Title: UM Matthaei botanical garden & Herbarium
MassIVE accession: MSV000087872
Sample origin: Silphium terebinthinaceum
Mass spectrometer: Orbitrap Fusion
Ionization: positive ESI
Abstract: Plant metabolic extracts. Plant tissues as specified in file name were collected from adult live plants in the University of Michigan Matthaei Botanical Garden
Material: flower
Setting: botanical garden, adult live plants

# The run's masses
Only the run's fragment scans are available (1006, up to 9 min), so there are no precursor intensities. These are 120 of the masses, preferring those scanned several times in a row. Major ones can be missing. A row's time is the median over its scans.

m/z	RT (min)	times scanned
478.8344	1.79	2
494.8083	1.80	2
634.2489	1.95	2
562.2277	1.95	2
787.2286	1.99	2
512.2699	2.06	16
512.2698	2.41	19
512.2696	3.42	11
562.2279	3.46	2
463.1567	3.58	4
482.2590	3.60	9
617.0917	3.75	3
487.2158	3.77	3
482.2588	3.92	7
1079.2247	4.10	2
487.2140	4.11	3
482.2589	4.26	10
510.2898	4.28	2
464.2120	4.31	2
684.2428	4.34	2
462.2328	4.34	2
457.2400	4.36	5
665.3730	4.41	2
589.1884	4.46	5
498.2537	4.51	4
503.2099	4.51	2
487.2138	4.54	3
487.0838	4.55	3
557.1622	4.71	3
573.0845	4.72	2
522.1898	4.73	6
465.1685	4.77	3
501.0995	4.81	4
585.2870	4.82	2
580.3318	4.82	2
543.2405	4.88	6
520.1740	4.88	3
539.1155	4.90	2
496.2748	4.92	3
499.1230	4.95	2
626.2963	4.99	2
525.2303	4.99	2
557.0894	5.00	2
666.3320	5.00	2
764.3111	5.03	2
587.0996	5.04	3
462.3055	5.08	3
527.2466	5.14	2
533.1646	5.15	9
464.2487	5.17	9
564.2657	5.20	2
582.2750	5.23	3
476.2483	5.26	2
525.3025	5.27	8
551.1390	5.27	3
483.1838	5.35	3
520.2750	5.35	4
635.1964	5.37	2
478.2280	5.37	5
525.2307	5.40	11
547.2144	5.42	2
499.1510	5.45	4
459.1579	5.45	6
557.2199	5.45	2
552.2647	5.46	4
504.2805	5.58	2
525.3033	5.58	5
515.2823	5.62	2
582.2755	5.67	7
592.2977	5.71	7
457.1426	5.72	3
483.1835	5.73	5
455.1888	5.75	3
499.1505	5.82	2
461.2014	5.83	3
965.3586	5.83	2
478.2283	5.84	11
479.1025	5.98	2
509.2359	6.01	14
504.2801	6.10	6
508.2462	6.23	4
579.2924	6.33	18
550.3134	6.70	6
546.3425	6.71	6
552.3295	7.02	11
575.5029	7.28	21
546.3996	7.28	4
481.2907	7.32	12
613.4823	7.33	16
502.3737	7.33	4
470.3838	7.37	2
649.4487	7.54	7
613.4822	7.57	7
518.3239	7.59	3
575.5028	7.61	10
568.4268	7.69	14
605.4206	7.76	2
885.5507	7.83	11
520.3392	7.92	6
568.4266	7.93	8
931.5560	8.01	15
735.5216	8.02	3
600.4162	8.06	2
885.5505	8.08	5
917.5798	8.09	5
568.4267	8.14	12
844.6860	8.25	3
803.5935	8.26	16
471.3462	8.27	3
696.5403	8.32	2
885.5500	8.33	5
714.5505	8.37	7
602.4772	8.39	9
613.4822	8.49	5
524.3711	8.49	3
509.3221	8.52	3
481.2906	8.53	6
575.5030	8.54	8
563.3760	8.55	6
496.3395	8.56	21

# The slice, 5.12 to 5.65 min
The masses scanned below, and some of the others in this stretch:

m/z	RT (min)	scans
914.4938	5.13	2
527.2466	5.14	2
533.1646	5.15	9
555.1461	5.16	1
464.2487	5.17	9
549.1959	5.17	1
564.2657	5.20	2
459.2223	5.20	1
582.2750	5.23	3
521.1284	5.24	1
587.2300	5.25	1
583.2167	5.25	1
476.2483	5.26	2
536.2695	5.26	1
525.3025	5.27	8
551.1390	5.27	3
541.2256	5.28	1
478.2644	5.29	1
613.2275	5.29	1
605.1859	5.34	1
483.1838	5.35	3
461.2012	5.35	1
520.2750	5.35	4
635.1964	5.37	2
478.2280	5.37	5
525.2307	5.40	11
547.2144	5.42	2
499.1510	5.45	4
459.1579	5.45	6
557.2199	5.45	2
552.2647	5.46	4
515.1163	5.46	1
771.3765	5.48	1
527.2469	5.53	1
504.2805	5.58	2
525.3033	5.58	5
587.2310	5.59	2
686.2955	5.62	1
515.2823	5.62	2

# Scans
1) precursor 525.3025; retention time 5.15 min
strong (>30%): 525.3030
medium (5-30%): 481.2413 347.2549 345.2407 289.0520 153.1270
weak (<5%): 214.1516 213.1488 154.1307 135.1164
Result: C26H46NaO9+; most likely C26H46O9 as [M+Na]+. No structure assigned. This scan alone may not settle the call. Confidence 0.73.
Assigned peaks:
135.1164 C10H15+
153.1270 C10H17O+
213.1488 C12H21O3+
289.0520 C9H14NaO9+
345.2407 C20H34NaO3+
347.2549 C20H36NaO3+
481.2413 C23H38NaO9+
525.3030 precursor

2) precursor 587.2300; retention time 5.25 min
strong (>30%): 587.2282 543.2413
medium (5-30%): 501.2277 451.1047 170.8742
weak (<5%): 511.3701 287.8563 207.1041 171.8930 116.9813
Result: Ion formula probably C25H40NaO14+. Confidence 0.54.
Assigned peaks:
116.9813 C3HO5+
451.1047 C15H24NaO14+
543.2413 C24H40NaO12+
587.2282 precursor

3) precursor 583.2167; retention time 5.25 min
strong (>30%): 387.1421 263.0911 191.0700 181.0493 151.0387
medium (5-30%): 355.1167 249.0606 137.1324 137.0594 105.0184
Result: C31H35O11+; most likely C31H34O11 as [M+H]+. No structure assigned. Confidence 0.79. Class: Furanoid lignans.
Assigned peaks:
105.0184 C3H5O4+
137.0594 C8H9O2+
137.1324 C10H17+
151.0387 C8H7O3+
181.0493 C9H9O4+
191.0700 C11H11O3+
249.0606 C9H13O8+
263.0911 C14H15O5+
355.1167 C20H19O6+

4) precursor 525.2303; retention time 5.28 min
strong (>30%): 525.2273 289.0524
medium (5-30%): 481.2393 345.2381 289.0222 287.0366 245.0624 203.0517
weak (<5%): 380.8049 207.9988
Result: C24H38NaO11+; most likely C24H38O11 as [M+Na]+. No structure assigned. Confidence 0.90.
Assigned peaks:
203.0517 C6H12NaO6+
245.0624 C8H14NaO7+
287.0366 C9H12NaO9+
289.0524 C9H14NaO9+
481.2393 C23H38NaO9+
525.2273 precursor

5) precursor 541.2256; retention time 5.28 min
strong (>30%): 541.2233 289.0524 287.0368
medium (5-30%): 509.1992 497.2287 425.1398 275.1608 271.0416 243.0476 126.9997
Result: Ion formula probably C24H38NaO12+. Confidence 0.51.
Assigned peaks:
126.9997 C3H4NaO4+
243.0476 C8H12NaO7+
271.0416 C9H12NaO8+
275.1608 C15H24NaO3+
287.0368 C9H12NaO9+
289.0524 C9H14NaO9+
509.1992 C23H34NaO11+
541.2233 precursor

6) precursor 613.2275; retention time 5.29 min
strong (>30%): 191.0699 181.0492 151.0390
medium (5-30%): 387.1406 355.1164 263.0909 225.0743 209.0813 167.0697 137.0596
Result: C32H37O12+; most likely C32H36O12 as [M+H]+. No structure assigned. Confidence 0.91. Class: Furanoid lignans.
Assigned peaks:
137.0596 C8H9O2+
151.0390 C8H7O3+
167.0697 C9H11O3+
181.0492 C9H9O4+
191.0699 C11H11O3+
209.0813 C11H13O4+
263.0909 C14H15O5+
355.1164 C20H19O6+

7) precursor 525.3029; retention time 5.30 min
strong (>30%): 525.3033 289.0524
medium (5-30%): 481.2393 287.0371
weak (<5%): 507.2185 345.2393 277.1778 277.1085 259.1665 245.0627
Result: C26H46NaO9+; most likely C26H46O9 as [M+Na]+. No structure assigned. Confidence 0.78.
Assigned peaks:
245.0627 C8H14NaO7+
259.1665 C15H24NaO2+
277.1778 C15H26NaO3+
287.0371 C9H12NaO9+
289.0524 C9H14NaO9+
345.2393 C20H34NaO3+
481.2393 C23H38NaO9+
525.3033 precursor

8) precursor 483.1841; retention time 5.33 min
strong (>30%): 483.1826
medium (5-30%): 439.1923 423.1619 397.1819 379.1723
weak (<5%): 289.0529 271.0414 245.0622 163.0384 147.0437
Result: C21H32NaO11+; most likely C21H32O11 as [M+Na]+. No structure assigned. Confidence 0.97.
Assigned peaks:
147.0437 C9H7O2+
163.0384 C9H7O3+
245.0622 C8H14NaO7+
271.0414 C9H12NaO8+
289.0529 C9H14NaO9+
379.1723 C18H28NaO7+
397.1819 C18H30NaO8+
423.1619 C19H28NaO9+
439.1923 C20H32NaO9+
483.1826 precursor

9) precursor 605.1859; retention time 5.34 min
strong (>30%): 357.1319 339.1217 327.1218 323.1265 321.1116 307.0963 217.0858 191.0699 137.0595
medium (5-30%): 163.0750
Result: C29H33O14+; most likely C29H32O14 as [M+H]+. No structure assigned. Confidence 0.83.
Assigned peaks:
137.0595 C8H9O2+
163.0750 C10H11O2+
191.0699 C11H11O3+
217.0858 C13H13O3+
307.0963 C19H15O4+
321.1116 C20H17O4+
327.1218 C19H19O5+
339.1217 C20H19O5+

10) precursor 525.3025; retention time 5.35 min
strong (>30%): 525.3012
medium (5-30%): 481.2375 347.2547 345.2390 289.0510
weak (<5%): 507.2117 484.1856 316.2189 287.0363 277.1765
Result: C26H46NaO9+; most likely C26H46O9 as [M+Na]+. No structure assigned. This scan alone may not settle the call. Confidence 0.73.
Assigned peaks:
277.1765 C15H26NaO3+
287.0363 C9H12NaO9+
345.2390 C20H34NaO3+
347.2547 C20H36NaO3+
525.3012 precursor

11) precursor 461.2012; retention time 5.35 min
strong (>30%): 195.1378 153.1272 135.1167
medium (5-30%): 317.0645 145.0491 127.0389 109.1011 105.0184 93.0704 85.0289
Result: Elutes with scan 8, and together they fit one molecule, C21H32O11, as [M+Na]+ there and [M+H]+ here. So this ion is probably C21H33O11+.
Assigned peaks:
85.0289 C4H5O2+
93.0704 C7H9+
105.0184 C3H5O4+
109.1011 C8H13+
127.0389 C6H7O3+
135.1167 C10H15+
145.0491 C6H9O4+
153.1272 C10H17O+
195.1378 C12H19O2+

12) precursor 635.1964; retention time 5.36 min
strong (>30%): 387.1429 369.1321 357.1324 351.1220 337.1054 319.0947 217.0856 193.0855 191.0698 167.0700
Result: Ion formula probably C30H35O15+. Confidence 0.56.
Assigned peaks:
167.0700 C9H11O3+
191.0698 C11H11O3+
193.0855 C11H13O3+
217.0856 C13H13O3+
351.1220 C21H19O5+
357.1324 C20H21O6+
369.1321 C21H21O6+
387.1429 C21H23O7+
Ranked candidates for C30H34O15 [M+H]+:
0.13 COc1cc(C2Oc3c(OC)cc(C=CC=O)cc3C2COC2OC(COC(=O)CC(=O)O)C(O)C(O)C2O)cc(OC)c1O (in silico)
0.87 none of these

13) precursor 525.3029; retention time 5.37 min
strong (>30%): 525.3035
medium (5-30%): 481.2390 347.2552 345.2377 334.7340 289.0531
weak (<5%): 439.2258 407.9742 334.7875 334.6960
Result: Ion formula probably C26H46NaO9+. This scan alone may not settle the call.

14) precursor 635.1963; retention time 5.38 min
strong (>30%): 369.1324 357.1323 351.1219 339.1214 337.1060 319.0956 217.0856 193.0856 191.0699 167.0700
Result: Ion formula probably C30H35O15+. Confidence 0.56.
Assigned peaks:
167.0700 C9H11O3+
191.0699 C11H11O3+
193.0856 C11H13O3+
217.0856 C13H13O3+
319.0956 C20H15O4+
337.1060 C20H17O5+
351.1219 C21H19O5+
357.1323 C20H21O6+
369.1324 C21H21O6+
Ranked candidates for C30H34O15 [M+H]+:
0.13 COc1cc(C2Oc3c(OC)cc(C=CC=O)cc3C2COC2OC(COC(=O)CC(=O)O)C(O)C(O)C2O)cc(OC)c1O (in silico)
0.87 none of these

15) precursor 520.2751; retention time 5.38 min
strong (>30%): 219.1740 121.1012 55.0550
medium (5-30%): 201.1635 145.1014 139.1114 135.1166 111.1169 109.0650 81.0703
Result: Appears at about the same time as scan 4, and together they fit one molecule, C24H38O11, as [M+Na]+ there and [M+NH4]+ here. The ion is then C24H42NO11+.
Assigned peaks:
55.0550 C4H7+
81.0703 C6H9+
109.0650 C7H9O+
111.1169 C8H15+
121.1012 C9H13+
135.1166 C10H15+
139.1114 C9H15O+
145.1014 C11H13+
201.1635 C15H21+
219.1740 C15H23O+

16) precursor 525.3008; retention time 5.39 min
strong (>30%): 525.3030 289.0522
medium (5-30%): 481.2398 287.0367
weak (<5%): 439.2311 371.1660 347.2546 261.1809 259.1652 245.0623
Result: C26H46NaO9+; most likely C26H46O9 as [M+Na]+. No structure assigned. Confidence 0.78.
Assigned peaks:
245.0623 C8H14NaO7+
287.0367 C9H12NaO9+
289.0522 C9H14NaO9+
347.2546 C20H36NaO3+
481.2398 C23H38NaO9+
525.3030 precursor

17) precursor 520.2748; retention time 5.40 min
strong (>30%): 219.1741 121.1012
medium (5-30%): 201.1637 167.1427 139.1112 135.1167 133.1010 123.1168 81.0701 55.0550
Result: Appears at about the same time as scan 4, and together they fit one molecule, C24H38O11, as [M+Na]+ there and [M+NH4]+ here. So this ion is probably C24H42NO11+.
Assigned peaks:
55.0550 C4H7+
81.0701 C6H9+
121.1012 C9H13+
123.1168 C9H15+
133.1010 C10H13+
135.1167 C10H15+
139.1112 C9H15O+
167.1427 C11H19O+
201.1637 C15H21+
219.1741 C15H23O+

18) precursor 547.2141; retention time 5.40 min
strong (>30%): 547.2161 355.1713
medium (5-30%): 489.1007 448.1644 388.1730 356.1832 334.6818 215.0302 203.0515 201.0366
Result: Comes out with scan 4, and the two masses fit one molecule, C24H38O11, as [M+Na]+ there and [M+2Na-H]+ here. Going by this scan only: C26H36NaO11+; most likely C26H36O11 as [M+Na]+. No structure assigned.

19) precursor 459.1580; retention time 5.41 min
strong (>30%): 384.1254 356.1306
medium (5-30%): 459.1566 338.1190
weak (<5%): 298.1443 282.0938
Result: Ion formula probably C23H27N2O6S+. Confidence 0.69.
Assigned peaks:
282.0938 C17H16NOS+
298.1443 C18H20NO3+
356.1306 C20H22NO3S+
384.1254 C21H22NO4S+
459.1566 precursor

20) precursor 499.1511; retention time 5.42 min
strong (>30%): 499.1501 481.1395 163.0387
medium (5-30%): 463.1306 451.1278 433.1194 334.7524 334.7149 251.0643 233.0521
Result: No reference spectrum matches. No formula scored well. Mass differences fit 2 H2O to 463.1306.

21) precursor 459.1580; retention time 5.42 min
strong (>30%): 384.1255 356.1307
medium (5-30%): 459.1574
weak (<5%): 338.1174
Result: Ion formula probably C23H27N2O6S+. Confidence 0.69.
Assigned peaks:
356.1307 C20H22NO3S+
384.1255 C21H22NO4S+
459.1574 precursor

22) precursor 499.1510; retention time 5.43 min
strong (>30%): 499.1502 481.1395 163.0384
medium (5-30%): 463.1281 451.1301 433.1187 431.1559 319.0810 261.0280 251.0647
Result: Ion formula probably C28H23N2O7+. This scan alone may not settle the call. Confidence 0.53.
Assigned peaks:
163.0384 C9H7O3+
319.0810 C16H15O7+
433.1187 C27H17N2O4+
463.1281 C28H19N2O5+
481.1395 C28H21N2O6+
499.1502 precursor

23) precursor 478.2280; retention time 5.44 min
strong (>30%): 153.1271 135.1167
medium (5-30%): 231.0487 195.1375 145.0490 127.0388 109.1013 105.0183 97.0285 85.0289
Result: Comes out with scan 8, and the two masses fit one molecule, C21H32O11, as [M+Na]+ there and [M+NH4]+ here. So this ion is probably C21H36NO11+.
Assigned peaks:
85.0289 C4H5O2+
97.0285 C5H5O2+
105.0183 C3H5O4+
109.1013 C8H13+
127.0388 C6H7O3+
135.1167 C10H15+
145.0490 C6H9O4+
153.1271 C10H17O+
195.1375 C12H19O2+

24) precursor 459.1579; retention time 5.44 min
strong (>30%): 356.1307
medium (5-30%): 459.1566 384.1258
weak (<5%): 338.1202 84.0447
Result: Ion formula probably C23H27N2O6S+. Confidence 0.69.
Assigned peaks:
84.0447 C4H6NO+
338.1202 C20H20NO2S+
356.1307 C20H22NO3S+
384.1258 C21H22NO4S+
459.1566 precursor

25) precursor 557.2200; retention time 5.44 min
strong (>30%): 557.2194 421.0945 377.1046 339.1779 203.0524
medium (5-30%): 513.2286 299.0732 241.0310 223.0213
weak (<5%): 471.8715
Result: C24H38NaO13+; most likely C24H38O13 as [M+Na]+. No structure assigned. This scan alone may not settle the call. Confidence 0.90.
Assigned peaks:
203.0524 C6H12NaO6+
223.0213 C8H8NaO6+
241.0310 C8H10NaO7+
299.0732 C11H16NaO8+
339.1779 C16H28NaO6+
377.1046 C13H22NaO11+
421.0945 C14H22NaO13+
557.2194 precursor

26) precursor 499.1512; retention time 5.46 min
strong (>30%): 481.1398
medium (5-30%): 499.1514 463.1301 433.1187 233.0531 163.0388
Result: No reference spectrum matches. Candidate ion formulas, none certain: C23H28N2NaO7S+, score 0.16. Mass differences fit 2 H2O to 463.1301.

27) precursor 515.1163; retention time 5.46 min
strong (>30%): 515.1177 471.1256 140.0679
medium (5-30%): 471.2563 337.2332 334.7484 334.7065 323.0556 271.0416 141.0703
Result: Ion formula probably C23H24NaO12+. This scan alone may not settle the call.

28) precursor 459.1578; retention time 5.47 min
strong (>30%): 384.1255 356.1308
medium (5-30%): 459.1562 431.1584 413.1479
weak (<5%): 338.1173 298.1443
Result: Ion formula probably C23H27N2O6S+. Confidence 0.69.
Assigned peaks:
298.1443 C18H20NO3+
356.1308 C20H22NO3S+
384.1255 C21H22NO4S+
459.1562 precursor

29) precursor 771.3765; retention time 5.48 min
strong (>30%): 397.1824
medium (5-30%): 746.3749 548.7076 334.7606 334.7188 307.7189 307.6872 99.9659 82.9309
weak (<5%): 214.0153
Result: Ion formula probably C38H59O16+. This scan alone may not settle the call.

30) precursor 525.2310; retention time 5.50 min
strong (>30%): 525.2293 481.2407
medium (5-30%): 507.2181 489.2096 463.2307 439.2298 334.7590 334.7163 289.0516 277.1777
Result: C24H38NaO11+; most likely C24H38O11 as [M+Na]+. No structure assigned. Confidence 0.94.
Assigned peaks:
277.1777 C15H26NaO3+
439.2298 C21H36NaO8+
463.2307 C23H36NaO8+
481.2407 C23H38NaO9+
525.2293 precursor

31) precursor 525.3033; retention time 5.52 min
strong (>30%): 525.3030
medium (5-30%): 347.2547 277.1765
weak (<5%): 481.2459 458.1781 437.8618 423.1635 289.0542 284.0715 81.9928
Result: C26H46NaO9+; most likely C26H46O9 as [M+Na]+. No structure assigned. Confidence 0.92.
Assigned peaks:
277.1765 C15H26NaO3+
347.2547 C20H36NaO3+
525.3030 precursor

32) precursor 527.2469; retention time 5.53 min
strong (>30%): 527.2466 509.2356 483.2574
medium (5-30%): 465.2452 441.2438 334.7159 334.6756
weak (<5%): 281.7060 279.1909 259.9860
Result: C24H40NaO11+; most likely C24H40O11 as [M+Na]+. No structure assigned. Confidence 0.71.
Assigned peaks:
465.2452 C23H38NaO8+
483.2574 C23H40NaO9+
509.2356 C24H38NaO10+
527.2466 precursor

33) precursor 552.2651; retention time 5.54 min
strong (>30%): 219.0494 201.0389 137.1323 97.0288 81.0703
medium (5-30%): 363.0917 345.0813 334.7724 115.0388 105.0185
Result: Elutes with scan 25, and the two masses fit one molecule, C24H38O13, as [M+Na]+ there and [M+NH4]+ here. That would make the ion C24H42NO13+.
Assigned peaks:
81.0703 C6H9+
97.0288 C5H5O2+
105.0185 C3H5O4+
115.0388 C5H7O3+
137.1323 C10H17+
201.0389 C8H9O6+
219.0494 C8H11O7+
363.0917 C14H19O11+

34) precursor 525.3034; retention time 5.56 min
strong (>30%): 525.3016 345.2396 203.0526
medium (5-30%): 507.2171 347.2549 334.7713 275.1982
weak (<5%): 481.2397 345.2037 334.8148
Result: C26H46NaO9+; most likely C26H46O9 as [M+Na]+. No structure assigned. Confidence 0.97. Class: Prenol lipids.
Assigned peaks:
203.0526 C6H12NaO6+
275.1982 C16H28NaO2+
345.2037 C19H30NaO4+
345.2396 C20H34NaO3+
347.2549 C20H36NaO3+
481.2397 C23H38NaO9+
525.3016 precursor

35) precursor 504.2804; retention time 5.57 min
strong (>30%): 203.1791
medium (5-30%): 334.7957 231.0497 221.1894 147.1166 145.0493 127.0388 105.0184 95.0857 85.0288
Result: C24H42NO10+; most likely C24H38O10 as [M+NH4]+. No structure assigned. Confidence 0.99. Class: Prenol lipids.
Assigned peaks:
85.0288 C4H5O2+
95.0857 C7H11+
105.0184 C3H5O4+
127.0388 C6H7O3+
145.0493 C6H9O4+
147.1166 C11H15+
203.1791 C15H23+
221.1894 C15H25O+
231.0497 C9H11O7+

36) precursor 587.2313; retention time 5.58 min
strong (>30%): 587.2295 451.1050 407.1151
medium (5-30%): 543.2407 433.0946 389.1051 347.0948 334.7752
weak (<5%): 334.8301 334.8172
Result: C25H40NaO14+; most likely C25H40O14 as [M+Na]+. No structure assigned. Confidence 0.95.
Assigned peaks:
347.0948 C12H20NaO10+
389.1051 C14H22NaO11+
407.1151 C14H24NaO12+
433.0946 C15H22NaO13+
451.1050 C15H24NaO14+
543.2407 C24H40NaO12+
587.2295 precursor

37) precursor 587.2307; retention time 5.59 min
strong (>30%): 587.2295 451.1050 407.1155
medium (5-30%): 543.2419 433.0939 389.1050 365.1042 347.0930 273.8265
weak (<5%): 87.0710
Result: C25H40NaO14+; most likely C25H40O14 as [M+Na]+. No structure assigned. Confidence 0.97.
Assigned peaks:
365.1042 C12H22NaO11+
389.1050 C14H22NaO11+
407.1155 C14H24NaO12+
433.0939 C15H22NaO13+
451.1050 C15H24NaO14+
543.2419 C24H40NaO12+
587.2295 precursor

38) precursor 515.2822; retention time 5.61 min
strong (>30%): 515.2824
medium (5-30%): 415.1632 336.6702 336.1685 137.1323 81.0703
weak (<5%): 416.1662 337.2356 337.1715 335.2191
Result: Ion formula probably C24H44NaO10+. This ion alone may not settle the call.

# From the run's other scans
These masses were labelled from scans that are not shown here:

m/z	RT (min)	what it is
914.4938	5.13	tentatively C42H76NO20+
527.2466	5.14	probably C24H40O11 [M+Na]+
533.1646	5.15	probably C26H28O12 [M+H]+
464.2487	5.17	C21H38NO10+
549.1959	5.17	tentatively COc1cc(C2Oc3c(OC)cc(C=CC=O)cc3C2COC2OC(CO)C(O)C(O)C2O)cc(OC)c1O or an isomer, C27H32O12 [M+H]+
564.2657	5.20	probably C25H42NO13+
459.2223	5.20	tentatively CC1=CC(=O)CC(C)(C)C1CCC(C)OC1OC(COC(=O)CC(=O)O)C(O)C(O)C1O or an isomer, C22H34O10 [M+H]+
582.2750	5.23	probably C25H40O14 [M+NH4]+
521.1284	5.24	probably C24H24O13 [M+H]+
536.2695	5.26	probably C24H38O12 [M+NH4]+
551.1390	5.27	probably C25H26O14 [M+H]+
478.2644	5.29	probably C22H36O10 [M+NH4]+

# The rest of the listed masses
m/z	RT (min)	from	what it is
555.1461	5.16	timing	probably [M+Na]+ of the molecule that gives 533.1646 (C26H28O12)
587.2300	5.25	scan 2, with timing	probably [M+Na]+ of the molecule that gives 582.2750 (C25H40O14)
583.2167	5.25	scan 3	probably C31H34O11 [M+H]+
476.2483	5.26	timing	probably [M+NH4]+ of the molecule that gives 459.2223 (C22H34O10)
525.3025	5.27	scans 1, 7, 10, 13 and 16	probably C26H46O9 [M+Na]+
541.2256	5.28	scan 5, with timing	probably [M+Na]+ of the molecule that gives 536.2695 (C24H38O12)
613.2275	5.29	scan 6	probably C32H36O12 [M+H]+
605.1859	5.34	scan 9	probably C29H32O14 [M+H]+
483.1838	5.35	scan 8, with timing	probably [M+Na]+ of the molecule that gives 478.2280 (C21H32O11)
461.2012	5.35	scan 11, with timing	probably [M+H]+ of the molecule that gives 478.2280 (C21H32O11)
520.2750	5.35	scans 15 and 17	probably C24H38O11 [M+NH4]+
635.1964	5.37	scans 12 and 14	tentatively C30H35O15+
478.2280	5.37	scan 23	probably C21H32O11 [M+NH4]+
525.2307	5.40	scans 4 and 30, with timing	probably [M+Na]+ of the molecule that gives 520.2750 (C24H38O11)
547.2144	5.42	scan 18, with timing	probably C26H36O11 [M+Na]+, though it may just be [M+2Na-H]+ of the molecule that gives 520.2750 (C24H38O11)
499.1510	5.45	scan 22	tentatively C28H23N2O7+
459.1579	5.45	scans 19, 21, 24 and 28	tentatively C23H27N2O6S+
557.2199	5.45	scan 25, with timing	probably [M+Na]+ of the molecule that gives 552.2647 (C24H38O13)
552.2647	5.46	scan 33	probably C24H38O13 [M+NH4]+
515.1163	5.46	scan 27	tentatively C23H24NaO12+
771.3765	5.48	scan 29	tentatively C38H59O16+
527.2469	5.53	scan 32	probably C24H40O11 [M+Na]+
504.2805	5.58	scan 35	probably C24H38O10 [M+NH4]+
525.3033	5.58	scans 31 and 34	probably C26H46O9 [M+Na]+
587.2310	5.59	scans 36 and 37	probably C25H40O14 [M+Na]+
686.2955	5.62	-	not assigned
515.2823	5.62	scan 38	tentatively C24H44NaO10+

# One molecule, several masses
- At 5.15 min, 2 masses probably come from one molecule, C26H28O12: 533.1646 [M+H]+ and 555.1461 [M+Na]+.
- At 5.20 min, 2 masses probably come from one molecule, tentatively CC1=CC(=O)CC(C)(C)C1CCC(C)OC1OC(COC(=O)CC(=O)O)C(O)C(O)C1O or an isomer (C22H34O10): 459.2223 [M+H]+ and 476.2483 [M+NH4]+.
- At 5.23 min, 2 masses probably come from one molecule, C25H40O14: 582.2750 [M+NH4]+ and 587.2300 [M+Na]+.
- At 5.26 min, 2 masses probably come from one molecule, C24H38O12: 536.2695 [M+NH4]+ and 541.2256 [M+Na]+.
- At 5.35 min, 2 masses probably come from one molecule, C24H38O11: 520.2750 [M+NH4]+ and 525.2307 [M+Na]+.
- At 5.37 min, 3 masses probably come from one molecule, C21H32O11: 478.2280 [M+NH4]+, 461.2012 [M+H]+ and 483.1838 [M+Na]+.
- At 5.46 min, 2 masses probably come from one molecule, C24H38O13: 552.2647 [M+NH4]+ and 557.2199 [M+Na]+.